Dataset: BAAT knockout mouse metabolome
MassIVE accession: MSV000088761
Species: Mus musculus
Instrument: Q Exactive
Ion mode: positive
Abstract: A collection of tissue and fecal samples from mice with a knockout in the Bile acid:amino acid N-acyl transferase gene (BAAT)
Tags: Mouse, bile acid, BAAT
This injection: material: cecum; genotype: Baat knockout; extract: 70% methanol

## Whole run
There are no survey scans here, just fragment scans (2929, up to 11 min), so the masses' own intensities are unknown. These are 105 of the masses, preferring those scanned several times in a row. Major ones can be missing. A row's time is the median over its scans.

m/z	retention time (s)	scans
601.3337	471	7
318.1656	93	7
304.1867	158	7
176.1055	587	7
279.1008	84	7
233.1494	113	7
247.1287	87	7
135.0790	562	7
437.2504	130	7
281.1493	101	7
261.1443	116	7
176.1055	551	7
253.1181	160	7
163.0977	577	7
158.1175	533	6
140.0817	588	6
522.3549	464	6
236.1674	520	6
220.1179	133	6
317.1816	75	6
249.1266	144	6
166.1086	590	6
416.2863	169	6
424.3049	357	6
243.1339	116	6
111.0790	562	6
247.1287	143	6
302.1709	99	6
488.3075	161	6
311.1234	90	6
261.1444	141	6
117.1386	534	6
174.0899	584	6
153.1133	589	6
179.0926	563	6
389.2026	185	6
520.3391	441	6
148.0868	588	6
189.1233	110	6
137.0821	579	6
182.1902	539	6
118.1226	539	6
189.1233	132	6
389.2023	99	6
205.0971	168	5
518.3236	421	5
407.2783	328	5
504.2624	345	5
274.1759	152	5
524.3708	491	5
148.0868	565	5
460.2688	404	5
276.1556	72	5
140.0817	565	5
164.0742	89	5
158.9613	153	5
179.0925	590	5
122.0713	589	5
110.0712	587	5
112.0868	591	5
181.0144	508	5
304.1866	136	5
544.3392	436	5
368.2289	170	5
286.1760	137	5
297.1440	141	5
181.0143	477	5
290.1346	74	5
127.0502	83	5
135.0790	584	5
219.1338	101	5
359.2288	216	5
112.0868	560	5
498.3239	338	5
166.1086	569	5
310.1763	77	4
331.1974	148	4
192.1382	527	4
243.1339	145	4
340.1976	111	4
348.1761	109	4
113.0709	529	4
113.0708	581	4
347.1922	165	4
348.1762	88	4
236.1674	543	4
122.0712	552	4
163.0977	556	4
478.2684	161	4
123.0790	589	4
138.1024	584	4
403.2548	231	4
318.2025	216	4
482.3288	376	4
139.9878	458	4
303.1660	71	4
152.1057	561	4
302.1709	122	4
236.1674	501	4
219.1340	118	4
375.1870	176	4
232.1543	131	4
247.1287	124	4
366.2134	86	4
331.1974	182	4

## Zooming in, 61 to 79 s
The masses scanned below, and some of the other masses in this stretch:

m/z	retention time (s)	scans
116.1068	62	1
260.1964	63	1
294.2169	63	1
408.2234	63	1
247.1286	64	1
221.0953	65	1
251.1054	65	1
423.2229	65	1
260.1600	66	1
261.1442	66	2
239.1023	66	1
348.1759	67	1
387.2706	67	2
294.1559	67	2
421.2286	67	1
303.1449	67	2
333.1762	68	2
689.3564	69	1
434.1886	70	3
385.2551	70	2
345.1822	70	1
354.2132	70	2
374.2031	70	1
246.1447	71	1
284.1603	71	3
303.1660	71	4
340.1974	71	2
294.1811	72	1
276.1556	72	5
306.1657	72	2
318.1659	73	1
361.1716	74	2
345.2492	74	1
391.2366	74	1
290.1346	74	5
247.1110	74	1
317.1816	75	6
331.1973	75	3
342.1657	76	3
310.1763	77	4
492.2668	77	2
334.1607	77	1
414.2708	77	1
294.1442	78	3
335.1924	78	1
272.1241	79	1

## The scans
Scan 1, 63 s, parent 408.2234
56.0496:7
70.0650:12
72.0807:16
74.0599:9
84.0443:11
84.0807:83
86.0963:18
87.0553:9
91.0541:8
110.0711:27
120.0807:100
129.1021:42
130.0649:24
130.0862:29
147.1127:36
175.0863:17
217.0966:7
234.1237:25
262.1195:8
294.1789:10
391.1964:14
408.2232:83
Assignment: Tentatively asparagylphenylalanyllysine, NCCCCC(NC(=O)C(Cc1ccccc1)NC(=O)C(N)CC(N)=O)C(=O)O or a related isomer (C19H29N5O5, [M+H]+). Estimated probability 0.63. Likely class: Polypeptides.
Annotated peaks: 56.0496 C3H6N+; 70.0650 C4H8N+; 72.0807 C4H10N+; 74.0599 C3H8NO+; 84.0443 C4H6NO+; 84.0807 C5H10N+; 86.0963 C5H12N+; 87.0553 C3H7N2O+; 91.0541 C7H7+; 110.0711 C5H8N3+; 120.0807 C8H10N+; 129.1021 C6H13N2O+; 130.0649 C9H8N+; 130.0862 C6H12NO2+; 147.1127 C6H15N2O2+; 175.0863 C10H11N2O+; 217.0966 C12H13N2O2+; 234.1237 C12H16N3O2+; 391.1964 C19H27N4O5+; 408.2232 C19H30N5O5+ precursor

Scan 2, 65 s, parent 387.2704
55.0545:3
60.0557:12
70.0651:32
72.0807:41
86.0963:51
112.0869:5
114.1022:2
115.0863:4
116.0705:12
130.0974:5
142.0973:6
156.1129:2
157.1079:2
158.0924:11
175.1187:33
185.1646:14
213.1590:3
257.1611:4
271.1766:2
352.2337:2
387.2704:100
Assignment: Tentatively VIR, CCC(C)C(NC(=O)C(N)C(C)C)C(=O)NC(CCCN=C(N)N)C(=O)O or a related isomer (C17H34N6O4, [M+H]+). Estimated probability 0.52.
Candidates for C17H34N6O4 [M+H]+, with the chance of each: VIR, CCC(C)C(NC(=O)C(N)C(C)C)C(=O)NC(CCCN=C(N)N)C(=O)O 0.18; valylleucylarginine, CC(C)CC(NC(=O)C(N)C(C)C)C(=O)NC(CCCN=C(N)N)C(=O)O 0.10; not listed 0.72
Annotated peaks: 55.0545 C4H7+; 70.0651 C4H8N+; 72.0807 C4H10N+; 86.0963 C5H12N+; 112.0869 C5H10N3+; 115.0863 C5H11N2O+; 116.0705 C5H10NO2+; 130.0974 C5H12N3O+; 142.0973 C6H12N3O+; 158.0924 C6H12N3O2+; 175.1187 C6H15N4O2+; 185.1646 C10H21N2O+; 213.1590 C11H21N2O2+; 257.1611 C11H21N4O3+; 387.2704 C17H35N6O4+ precursor

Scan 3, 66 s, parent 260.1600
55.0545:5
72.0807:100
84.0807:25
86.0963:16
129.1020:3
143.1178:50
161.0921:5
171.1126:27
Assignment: [M+H]+ of C11H21N3O4; probably Val-Ala-Ala, CC(NC(=O)C(C)NC(=O)C(N)C(C)C)C(=O)O or a near isomer. Estimated probability 0.70.
Annotated peaks: 55.0545 C4H7+; 72.0807 C4H10N+; 84.0807 C5H10N+; 86.0963 C5H12N+; 143.1178 C7H15N2O+; 161.0921 C6H13N2O3+; 171.1126 C8H15N2O2+

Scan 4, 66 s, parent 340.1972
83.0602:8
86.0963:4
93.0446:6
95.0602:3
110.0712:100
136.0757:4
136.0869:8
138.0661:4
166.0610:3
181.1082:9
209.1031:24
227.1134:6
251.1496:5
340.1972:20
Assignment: Tentatively CC(C)CC(N)C(=O)NC(Cc1cnc[nH]1)C(=O)NC(C)C(=O)O or a related isomer (C15H25N5O4, [M+H]+). Estimated probability 0.51.
Annotated peaks: 83.0602 C4H7N2+; 93.0446 C5H5N2+; 110.0712 C5H8N3+; 136.0869 C7H10N3+; 138.0661 C6H8N3O+; 181.1082 C8H13N4O+; 209.1031 C9H13N4O2+; 227.1134 C9H15N4O3+; 251.1496 C12H19N4O2+; 340.1972 C15H26N5O4+ precursor

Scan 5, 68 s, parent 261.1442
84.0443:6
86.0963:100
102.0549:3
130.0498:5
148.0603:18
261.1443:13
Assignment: The ion is C11H21N2O5+. May be an in-source fragment. Estimated probability 1.00.
Annotated peaks: 84.0443 C4H6NO+; 86.0963 C5H12N+; 130.0498 C5H8NO3+; 148.0603 C5H10NO4+; 261.1443 C11H21N2O5+ precursor

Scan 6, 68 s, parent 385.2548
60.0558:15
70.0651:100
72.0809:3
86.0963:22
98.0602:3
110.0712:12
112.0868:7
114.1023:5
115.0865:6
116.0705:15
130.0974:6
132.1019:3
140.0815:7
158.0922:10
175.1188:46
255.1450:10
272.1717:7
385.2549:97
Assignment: Likely formula C17H32N6O4 ([M+H]+, ion C17H33N6O4+). Estimated probability 1.00. Likely class: Polypeptides.
Candidates for C17H32N6O4 [M+H]+, with the chance of each: leucylprolylarginine, CC(C)CC(N)C(=O)N1CCCC1C(=O)NC(CCCN=C(N)N)C(=O)O 0.18; Ile-Pro-Arg, CCC(C)C(N)C(=O)N1CCCC1C(=O)NC(CCCN=C(N)N)C(=O)O 0.12; not listed 0.70
Annotated peaks: 70.0651 C4H8N+; 86.0963 C5H12N+; 110.0712 C5H8N3+; 112.0868 C5H10N3+; 114.1023 C5H12N3+; 115.0865 C5H11N2O+; 116.0705 C5H10NO2+; 130.0974 C5H12N3O+; 140.0815 C6H10N3O+; 158.0922 C6H12N3O2+; 175.1188 C6H15N4O2+; 255.1450 C11H19N4O3+; 272.1717 C11H22N5O3+; 385.2549 C17H33N6O4+ precursor

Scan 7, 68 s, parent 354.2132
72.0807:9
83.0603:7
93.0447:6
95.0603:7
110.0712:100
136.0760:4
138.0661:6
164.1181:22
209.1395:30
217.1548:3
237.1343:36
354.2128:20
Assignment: Tentatively CC(C)C(NC(=O)C(NC(=O)C(N)Cc1cnc[nH]1)C(C)C)C(=O)O or a related isomer (C16H27N5O4, [M+H]+). Estimated probability 0.68.
Annotated peaks: 72.0807 C4H10N+; 83.0603 C4H7N2+; 93.0447 C5H5N2+; 95.0603 C5H7N2+; 110.0712 C5H8N3+; 138.0661 C6H8N3O+; 164.1181 C9H14N3+; 209.1395 C10H17N4O+; 237.1343 C11H17N4O2+; 354.2128 C16H28N5O4+ precursor

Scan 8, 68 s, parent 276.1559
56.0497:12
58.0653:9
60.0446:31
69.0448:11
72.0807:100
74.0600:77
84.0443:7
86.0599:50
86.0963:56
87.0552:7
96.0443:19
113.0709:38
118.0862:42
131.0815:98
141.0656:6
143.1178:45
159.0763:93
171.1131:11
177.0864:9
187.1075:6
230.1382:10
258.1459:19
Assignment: Likely formula C11H21N3O5 ([M+H]+, ion C11H22N3O5+). Estimated probability 1.00.
Candidates for C11H21N3O5 [M+H]+, with the chance of each: Gly-Thr-Val, CC(C)C(NC(=O)C(NC(=O)CN)C(C)O)C(=O)O 0.29; Ser-Ala-Val, CC(NC(=O)C(N)CO)C(=O)NC(C(=O)O)C(C)C 0.13; Ala-Ser-Val, CC(N)C(=O)NC(CO)C(=O)NC(C(=O)O)C(C)C 0.03; not listed 0.55
Annotated peaks: 56.0497 C3H6N+; 58.0653 C3H8N+; 60.0446 C2H6NO+; 69.0448 C3H5N2+; 72.0807 C4H10N+; 74.0600 C3H8NO+; 84.0443 C4H6NO+; 86.0599 C4H8NO+; 86.0963 C5H12N+; 87.0552 C3H7N2O+; 96.0443 C5H6NO+; 113.0709 C5H9N2O+; 118.0862 C5H12NO2+; 131.0815 C5H11N2O2+; 141.0656 C6H9N2O2+; 143.1178 C7H15N2O+; 159.0763 C6H11N2O3+; 171.1131 C8H15N2O2+; 177.0864 C6H13N2O4+; 187.1075 C8H15N2O3+

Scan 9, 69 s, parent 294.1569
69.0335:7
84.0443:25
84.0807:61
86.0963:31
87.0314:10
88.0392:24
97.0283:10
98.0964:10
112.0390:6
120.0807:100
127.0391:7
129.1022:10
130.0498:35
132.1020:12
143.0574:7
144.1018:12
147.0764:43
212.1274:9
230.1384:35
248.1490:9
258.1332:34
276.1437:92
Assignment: By mass alone: 147.0764 C5H11N2O3+, 144.1018 C7H14NO2+, 132.1020 C6H14NO2+, 130.0498 C5H8NO3+, 129.1022 C6H13N2O+, 120.0807 C8H10N+, 98.0964 C6H12N+, 88.0392 C3H6NO2+, 86.0963 C5H12N+, 84.0807 C5H10N+, 84.0443 C4H6NO+, 69.0335 C4H5O+. Commonly read as 120.0807 (phenylalanine immonium), 86.0963 (leucine or isoleucine immonium), 84.0807 (lysine or pipecolate immonium), though other structures fit.

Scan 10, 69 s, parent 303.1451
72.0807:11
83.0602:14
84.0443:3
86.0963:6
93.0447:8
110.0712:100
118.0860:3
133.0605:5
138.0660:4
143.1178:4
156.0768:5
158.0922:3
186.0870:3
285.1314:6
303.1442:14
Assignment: Tentatively Histidinyl-Phenylalanine, NC(Cc1cnc[nH]1)C(=O)NC(Cc1ccccc1)C(=O)O or a related isomer (C15H18N4O3, [M+H]+). Estimated probability 0.52.
Candidates for C15H18N4O3 [M+H]+, with the chance of each: Histidinyl-Phenylalanine, NC(Cc1cnc[nH]1)C(=O)NC(Cc1ccccc1)C(=O)O 0.34; Phe-his, NC(Cc1ccccc1)C(=O)NC(Cc1cnc[nH]1)C(=O)O 0.05; not listed 0.61
Annotated peaks: 72.0807 C4H10N+; 83.0602 C4H7N2+; 86.0963 C5H12N+; 93.0447 C5H5N2+; 110.0712 C5H8N3+; 133.0605 C4H9N2O3+; 156.0768 C6H10N3O2+; 303.1442 C15H19N4O3+ precursor

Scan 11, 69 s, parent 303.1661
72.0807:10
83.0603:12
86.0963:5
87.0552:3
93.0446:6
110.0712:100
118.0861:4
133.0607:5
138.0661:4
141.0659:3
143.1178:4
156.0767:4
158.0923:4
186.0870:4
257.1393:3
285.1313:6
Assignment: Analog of Histidinyl-Isoleucine (CCC(C)C(NC(=O)C(N)Cc1c[nH]cn1)C(=O)O); mass difference +34.0055, +H2O2. 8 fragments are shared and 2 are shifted. Ion C12H23N4O5+, neutral C12H22N4O5. Treat the relationship as a lead only.
Annotated peaks: 72.0807 C4H10N+; 83.0603 C4H7N2+; 86.0963 C5H12N+; 93.0446 C5H5N2+; 110.0712 C5H8N3+; 118.0861 C5H12NO2+; 138.0661 C6H8N3O+; 156.0767 C6H10N3O2+

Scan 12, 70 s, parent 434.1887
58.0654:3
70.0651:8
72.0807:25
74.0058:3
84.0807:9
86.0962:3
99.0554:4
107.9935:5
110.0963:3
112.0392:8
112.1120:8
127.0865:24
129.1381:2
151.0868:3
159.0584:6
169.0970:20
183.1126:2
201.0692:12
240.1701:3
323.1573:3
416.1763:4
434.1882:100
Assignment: Likely formula C17H31N5O4S2 ([M+H]+, ion C17H32N5O4S2+). Estimated probability 0.84.
Annotated peaks: 58.0654 C3H8N+; 70.0651 C4H8N+; 72.0807 C4H10N+; 74.0058 C2H4NS+; 84.0807 C5H10N+; 86.0962 C5H12N+; 99.0554 C4H7N2O+; 107.9935 C2H6NS2+; 110.0963 C7H12N+; 112.0392 C5H6NO2+; 112.1120 C7H14N+; 127.0865 C6H11N2O+; 129.1381 C7H17N2+; 151.0868 C8H11N2O+; 159.0584 C6H11N2OS+; 169.0970 C8H13N2O2+; 183.1126 C9H15N2O2+; 240.1701 C12H22N3O2+; 323.1573 C12H27N4O2S2+; 434.1882 C17H32N5O4S2+ precursor

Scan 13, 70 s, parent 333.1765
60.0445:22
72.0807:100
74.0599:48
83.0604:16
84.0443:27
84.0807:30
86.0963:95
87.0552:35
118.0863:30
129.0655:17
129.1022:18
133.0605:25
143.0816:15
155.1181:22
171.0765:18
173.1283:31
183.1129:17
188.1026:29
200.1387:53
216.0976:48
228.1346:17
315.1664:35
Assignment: Likely formula C13H24N4O6 ([M+H]+, ion C13H25N4O6+). Estimated probability 1.00.
Annotated peaks: 60.0445 C2H6NO+; 72.0807 C4H10N+; 74.0599 C3H8NO+; 83.0604 C4H7N2+; 84.0443 C4H6NO+; 84.0807 C5H10N+; 86.0963 C5H12N+; 87.0552 C3H7N2O+; 118.0863 C5H12NO2+; 129.0655 C5H9N2O2+; 129.1022 C6H13N2O+; 133.0605 C4H9N2O3+; 143.0816 C6H11N2O2+; 155.1181 C8H15N2O+; 171.0765 C7H11N2O3+; 173.1283 C8H17N2O2+; 183.1129 C9H15N2O2+; 188.1026 C7H14N3O3+; 200.1387 C9H18N3O2+; 216.0976 C8H14N3O4+; 228.1346 C10H18N3O3+; 315.1664 C13H23N4O5+

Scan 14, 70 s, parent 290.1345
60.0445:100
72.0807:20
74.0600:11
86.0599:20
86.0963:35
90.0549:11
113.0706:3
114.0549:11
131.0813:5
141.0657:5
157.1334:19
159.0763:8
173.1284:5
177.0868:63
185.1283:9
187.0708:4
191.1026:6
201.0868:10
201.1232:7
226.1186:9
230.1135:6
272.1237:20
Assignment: Likely formula C11H19N3O6 ([M+H]+, ion C11H20N3O6+). Estimated probability 1.00. Likely class: Polypeptides.
Candidates for C11H19N3O6 [M+H]+, with the chance of each: CC(=O)NC(C)C(=O)NC(CO)C(=O)NC(C)C(=O)O (in silico) 0.22; not listed 0.78
Annotated peaks: 60.0445 C2H6NO+; 72.0807 C4H10N+; 74.0600 C3H8NO+; 86.0599 C4H8NO+; 86.0963 C5H12N+; 90.0549 C3H8NO2+; 114.0549 C5H8NO2+; 131.0813 C5H11N2O2+; 141.0657 C6H9N2O2+; 157.1334 C8H17N2O+; 159.0763 C6H11N2O3+; 173.1284 C8H17N2O2+; 177.0868 C6H13N2O4+; 185.1283 C9H17N2O2+; 187.0708 C7H11N2O4+; 191.1026 C7H15N2O4+; 201.0868 C8H13N2O4+; 201.1232 C9H17N2O3+; 226.1186 C10H16N3O3+; 230.1135 C9H16N3O4+; 272.1237 C11H18N3O5+

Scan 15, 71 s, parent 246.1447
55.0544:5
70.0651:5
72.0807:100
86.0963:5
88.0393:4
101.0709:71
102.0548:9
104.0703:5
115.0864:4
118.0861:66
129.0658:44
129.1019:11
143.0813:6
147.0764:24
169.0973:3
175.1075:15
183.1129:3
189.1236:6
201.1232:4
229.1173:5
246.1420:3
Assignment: Likely formula C10H19N3O4 ([M+H]+, ion C10H20N3O4+). Estimated probability 0.92. Likely class: Carboxylic acids and derivatives.
Candidates for C10H19N3O4 [M+H]+, with the chance of each: Glutaminyl-Valine, CC(C)C(NC(=O)C(N)CCC(N)=O)C(=O)O 0.14; not listed 0.86
Annotated peaks: 55.0544 C4H7+; 70.0651 C4H8N+; 72.0807 C4H10N+; 86.0963 C5H12N+; 101.0709 C4H9N2O+; 102.0548 C4H8NO2+; 104.0703 C4H10NO2+; 118.0861 C5H12NO2+; 129.0658 C5H9N2O2+; 129.1019 C6H13N2O+; 143.0813 C6H11N2O2+; 147.0764 C5H11N2O3+; 175.1075 C7H15N2O3+; 189.1236 C8H17N2O3+; 229.1173 C10H17N2O4+; 246.1420 C10H20N3O4+ precursor

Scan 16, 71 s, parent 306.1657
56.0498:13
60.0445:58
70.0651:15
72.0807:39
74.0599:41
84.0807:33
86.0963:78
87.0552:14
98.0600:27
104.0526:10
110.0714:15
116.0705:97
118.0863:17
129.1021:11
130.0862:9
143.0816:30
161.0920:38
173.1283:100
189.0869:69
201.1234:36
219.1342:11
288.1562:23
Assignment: Tentatively Ser-Thr-Val, CC(C)C(NC(=O)C(NC(=O)C(N)CO)C(C)O)C(=O)O or a related isomer (C12H23N3O6, [M+H]+). Estimated probability 0.52.
Candidates for C12H23N3O6 [M+H]+, with the chance of each: Ser-Thr-Val, CC(C)C(NC(=O)C(NC(=O)C(N)CO)C(C)O)C(=O)O 0.36; not listed 0.64
Annotated peaks: 56.0498 C3H6N+; 60.0445 C2H6NO+; 70.0651 C4H8N+; 72.0807 C4H10N+; 74.0599 C3H8NO+; 84.0807 C5H10N+; 86.0963 C5H12N+; 87.0552 C3H7N2O+; 98.0600 C5H8NO+; 110.0714 C5H8N3+; 116.0705 C5H10NO2+; 118.0863 C5H12NO2+; 129.1021 C6H13N2O+; 130.0862 C6H12NO2+; 143.0816 C6H11N2O2+; 161.0920 C6H13N2O3+; 173.1283 C8H17N2O2+; 189.0869 C7H13N2O4+; 201.1234 C9H17N2O3+; 219.1342 C9H19N2O4+; 288.1562 C12H22N3O5+

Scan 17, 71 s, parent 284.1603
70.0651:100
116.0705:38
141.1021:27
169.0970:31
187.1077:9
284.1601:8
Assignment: [M+H]+ of C13H21N3O4; probably Pro-Ala-Pro, CC(NC(=O)C1CCCN1)C(=O)N1CCCC1C(=O)O or a near isomer. Estimated probability 0.73.
Annotated peaks: 70.0651 C4H8N+; 116.0705 C5H10NO2+; 141.1021 C7H13N2O+; 169.0970 C8H13N2O2+; 187.1077 C8H15N2O3+; 284.1601 C13H22N3O4+ precursor

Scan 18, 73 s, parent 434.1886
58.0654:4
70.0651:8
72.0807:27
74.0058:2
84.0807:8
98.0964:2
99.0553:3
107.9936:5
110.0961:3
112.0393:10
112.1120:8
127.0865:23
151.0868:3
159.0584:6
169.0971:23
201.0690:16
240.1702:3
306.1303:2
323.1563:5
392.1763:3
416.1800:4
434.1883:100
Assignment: Likely formula C17H31N5O4S2 ([M+H]+, ion C17H32N5O4S2+). Estimated probability 0.85. Likely class: Carboxylic acids and derivatives.
Annotated peaks: 58.0654 C3H8N+; 70.0651 C4H8N+; 72.0807 C4H10N+; 74.0058 C2H4NS+; 84.0807 C5H10N+; 98.0964 C6H12N+; 99.0553 C4H7N2O+; 107.9936 C2H6NS2+; 110.0961 C7H12N+; 112.0393 C5H6NO2+; 112.1120 C7H14N+; 127.0865 C6H11N2O+; 151.0868 C8H11N2O+; 159.0584 C6H11N2OS+; 169.0971 C8H13N2O2+; 240.1702 C12H22N3O2+; 306.1303 C12H24N3O2S2+; 323.1563 C12H27N4O2S2+; 434.1883 C17H32N5O4S2+ precursor

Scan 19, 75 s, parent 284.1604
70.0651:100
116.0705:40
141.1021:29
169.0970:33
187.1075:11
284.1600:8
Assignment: [M+H]+ of C13H21N3O4; probably Pro-Ala-Pro, CC(NC(=O)C1CCCN1)C(=O)N1CCCC1C(=O)O or a near isomer. Estimated probability 0.73.
Annotated peaks: 70.0651 C4H8N+; 116.0705 C5H10NO2+; 141.1021 C7H13N2O+; 169.0970 C8H13N2O2+; 187.1075 C8H15N2O3+; 284.1600 C13H22N3O4+ precursor

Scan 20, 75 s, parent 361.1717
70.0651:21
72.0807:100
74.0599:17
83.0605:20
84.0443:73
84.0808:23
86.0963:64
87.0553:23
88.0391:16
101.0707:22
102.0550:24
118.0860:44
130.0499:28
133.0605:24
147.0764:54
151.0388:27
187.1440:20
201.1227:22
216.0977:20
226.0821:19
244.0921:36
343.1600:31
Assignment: Tentatively Asp-Gln-Val, CC(C)C(NC(=O)C(CCC(N)=O)NC(=O)C(N)CC(=O)O)C(=O)O or a related isomer (C14H24N4O7, [M+H]+). Estimated probability 0.51.
Annotated peaks: 70.0651 C4H8N+; 72.0807 C4H10N+; 74.0599 C3H8NO+; 83.0605 C4H7N2+; 84.0443 C4H6NO+; 84.0808 C5H10N+; 86.0963 C5H12N+; 87.0553 C3H7N2O+; 88.0391 C3H6NO2+; 101.0707 C4H9N2O+; 102.0550 C4H8NO2+; 118.0860 C5H12NO2+; 130.0499 C5H8NO3+; 133.0605 C4H9N2O3+; 147.0764 C5H11N2O3+; 151.0388 C8H7O3+; 187.1440 C9H19N2O2+; 201.1227 C9H17N2O3+; 216.0977 C8H14N3O4+; 226.0821 C9H12N3O4+; 244.0921 C9H14N3O5+; 343.1600 C14H23N4O6+

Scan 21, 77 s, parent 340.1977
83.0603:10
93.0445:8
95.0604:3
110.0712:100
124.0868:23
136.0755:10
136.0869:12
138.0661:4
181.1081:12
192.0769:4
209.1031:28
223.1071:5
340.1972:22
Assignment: Likely formula C15H25N5O4 ([M+H]+, ion C15H26N5O4+). Estimated probability 0.94.
Annotated peaks: 83.0603 C4H7N2+; 93.0445 C5H5N2+; 110.0712 C5H8N3+; 124.0868 C6H10N3+; 136.0755 C8H10NO+; 136.0869 C7H10N3+; 181.1081 C8H13N4O+; 209.1031 C9H13N4O2+; 223.1071 C11H15N2O3+; 340.1972 C15H26N5O4+ precursor

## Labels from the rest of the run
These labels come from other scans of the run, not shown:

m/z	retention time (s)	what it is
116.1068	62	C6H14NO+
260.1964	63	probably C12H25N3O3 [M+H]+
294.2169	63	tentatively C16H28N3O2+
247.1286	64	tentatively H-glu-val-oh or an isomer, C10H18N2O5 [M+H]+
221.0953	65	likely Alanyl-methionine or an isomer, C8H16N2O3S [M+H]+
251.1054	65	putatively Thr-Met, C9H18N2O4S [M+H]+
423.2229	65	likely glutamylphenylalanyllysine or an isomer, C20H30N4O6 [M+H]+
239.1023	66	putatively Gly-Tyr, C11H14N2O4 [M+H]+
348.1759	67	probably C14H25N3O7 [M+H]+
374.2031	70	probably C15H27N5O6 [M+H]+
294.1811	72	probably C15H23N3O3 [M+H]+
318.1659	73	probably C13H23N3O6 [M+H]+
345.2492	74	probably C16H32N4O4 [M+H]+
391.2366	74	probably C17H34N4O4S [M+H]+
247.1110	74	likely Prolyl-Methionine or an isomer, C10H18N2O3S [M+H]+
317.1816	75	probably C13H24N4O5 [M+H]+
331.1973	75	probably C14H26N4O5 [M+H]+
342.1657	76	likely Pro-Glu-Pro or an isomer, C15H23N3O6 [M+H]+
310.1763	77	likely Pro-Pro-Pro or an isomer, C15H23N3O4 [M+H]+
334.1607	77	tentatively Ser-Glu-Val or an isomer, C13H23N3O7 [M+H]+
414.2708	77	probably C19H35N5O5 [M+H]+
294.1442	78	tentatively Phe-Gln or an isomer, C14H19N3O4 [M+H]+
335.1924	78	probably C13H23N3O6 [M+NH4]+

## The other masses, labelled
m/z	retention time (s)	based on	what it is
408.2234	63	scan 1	tentatively asparagylphenylalanyllysine or an isomer, C19H29N5O5 [M+H]+
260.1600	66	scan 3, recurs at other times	likely Val-Ala-Ala or an isomer, C11H21N3O4 [M+H]+ (perhaps background, or a peak's tail)
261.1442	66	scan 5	C11H21N2O5+
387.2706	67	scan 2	tentatively VIR or an isomer, C17H34N6O4 [M+H]+
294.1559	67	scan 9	not assigned
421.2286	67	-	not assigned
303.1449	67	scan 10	tentatively Histidinyl-Phenylalanine or an isomer, C15H18N4O3 [M+H]+
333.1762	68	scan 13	probably C13H24N4O6 [M+H]+
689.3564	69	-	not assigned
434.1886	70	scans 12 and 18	probably C17H31N5O4S2 [M+H]+
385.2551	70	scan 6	probably C17H32N6O4 [M+H]+
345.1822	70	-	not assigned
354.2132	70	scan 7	tentatively CC(C)C(NC(=O)C(NC(=O)C(N)Cc1cnc[nH]1)C(C)C)C(=O)O or an isomer, C16H27N5O4 [M+H]+
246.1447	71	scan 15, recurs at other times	probably C10H19N3O4 [M+H]+ (perhaps background, or a peak's tail)
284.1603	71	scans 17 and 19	likely Pro-Ala-Pro or an isomer, C13H21N3O4 [M+H]+
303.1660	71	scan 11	C12H23N4O5+
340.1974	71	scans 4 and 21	tentatively CC(C)CC(N)C(=O)NC(Cc1cnc[nH]1)C(=O)NC(C)C(=O)O or an isomer, C15H25N5O4 [M+H]+
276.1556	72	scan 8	probably C11H21N3O5 [M+H]+
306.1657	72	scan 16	tentatively Ser-Thr-Val or an isomer, C12H23N3O6 [M+H]+
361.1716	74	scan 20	tentatively Asp-Gln-Val or an isomer, C14H24N4O7 [M+H]+
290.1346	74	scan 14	probably C11H19N3O6 [M+H]+
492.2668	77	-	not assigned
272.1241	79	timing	probably [M+H-H2O]+ of the molecule that gives 290.1346 (C11H19N3O6)

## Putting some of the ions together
- At 74 s, 2 masses probably come from one molecule, C11H19N3O6: 290.1346 [M+H]+ and 272.1241 [M+H-H2O]+.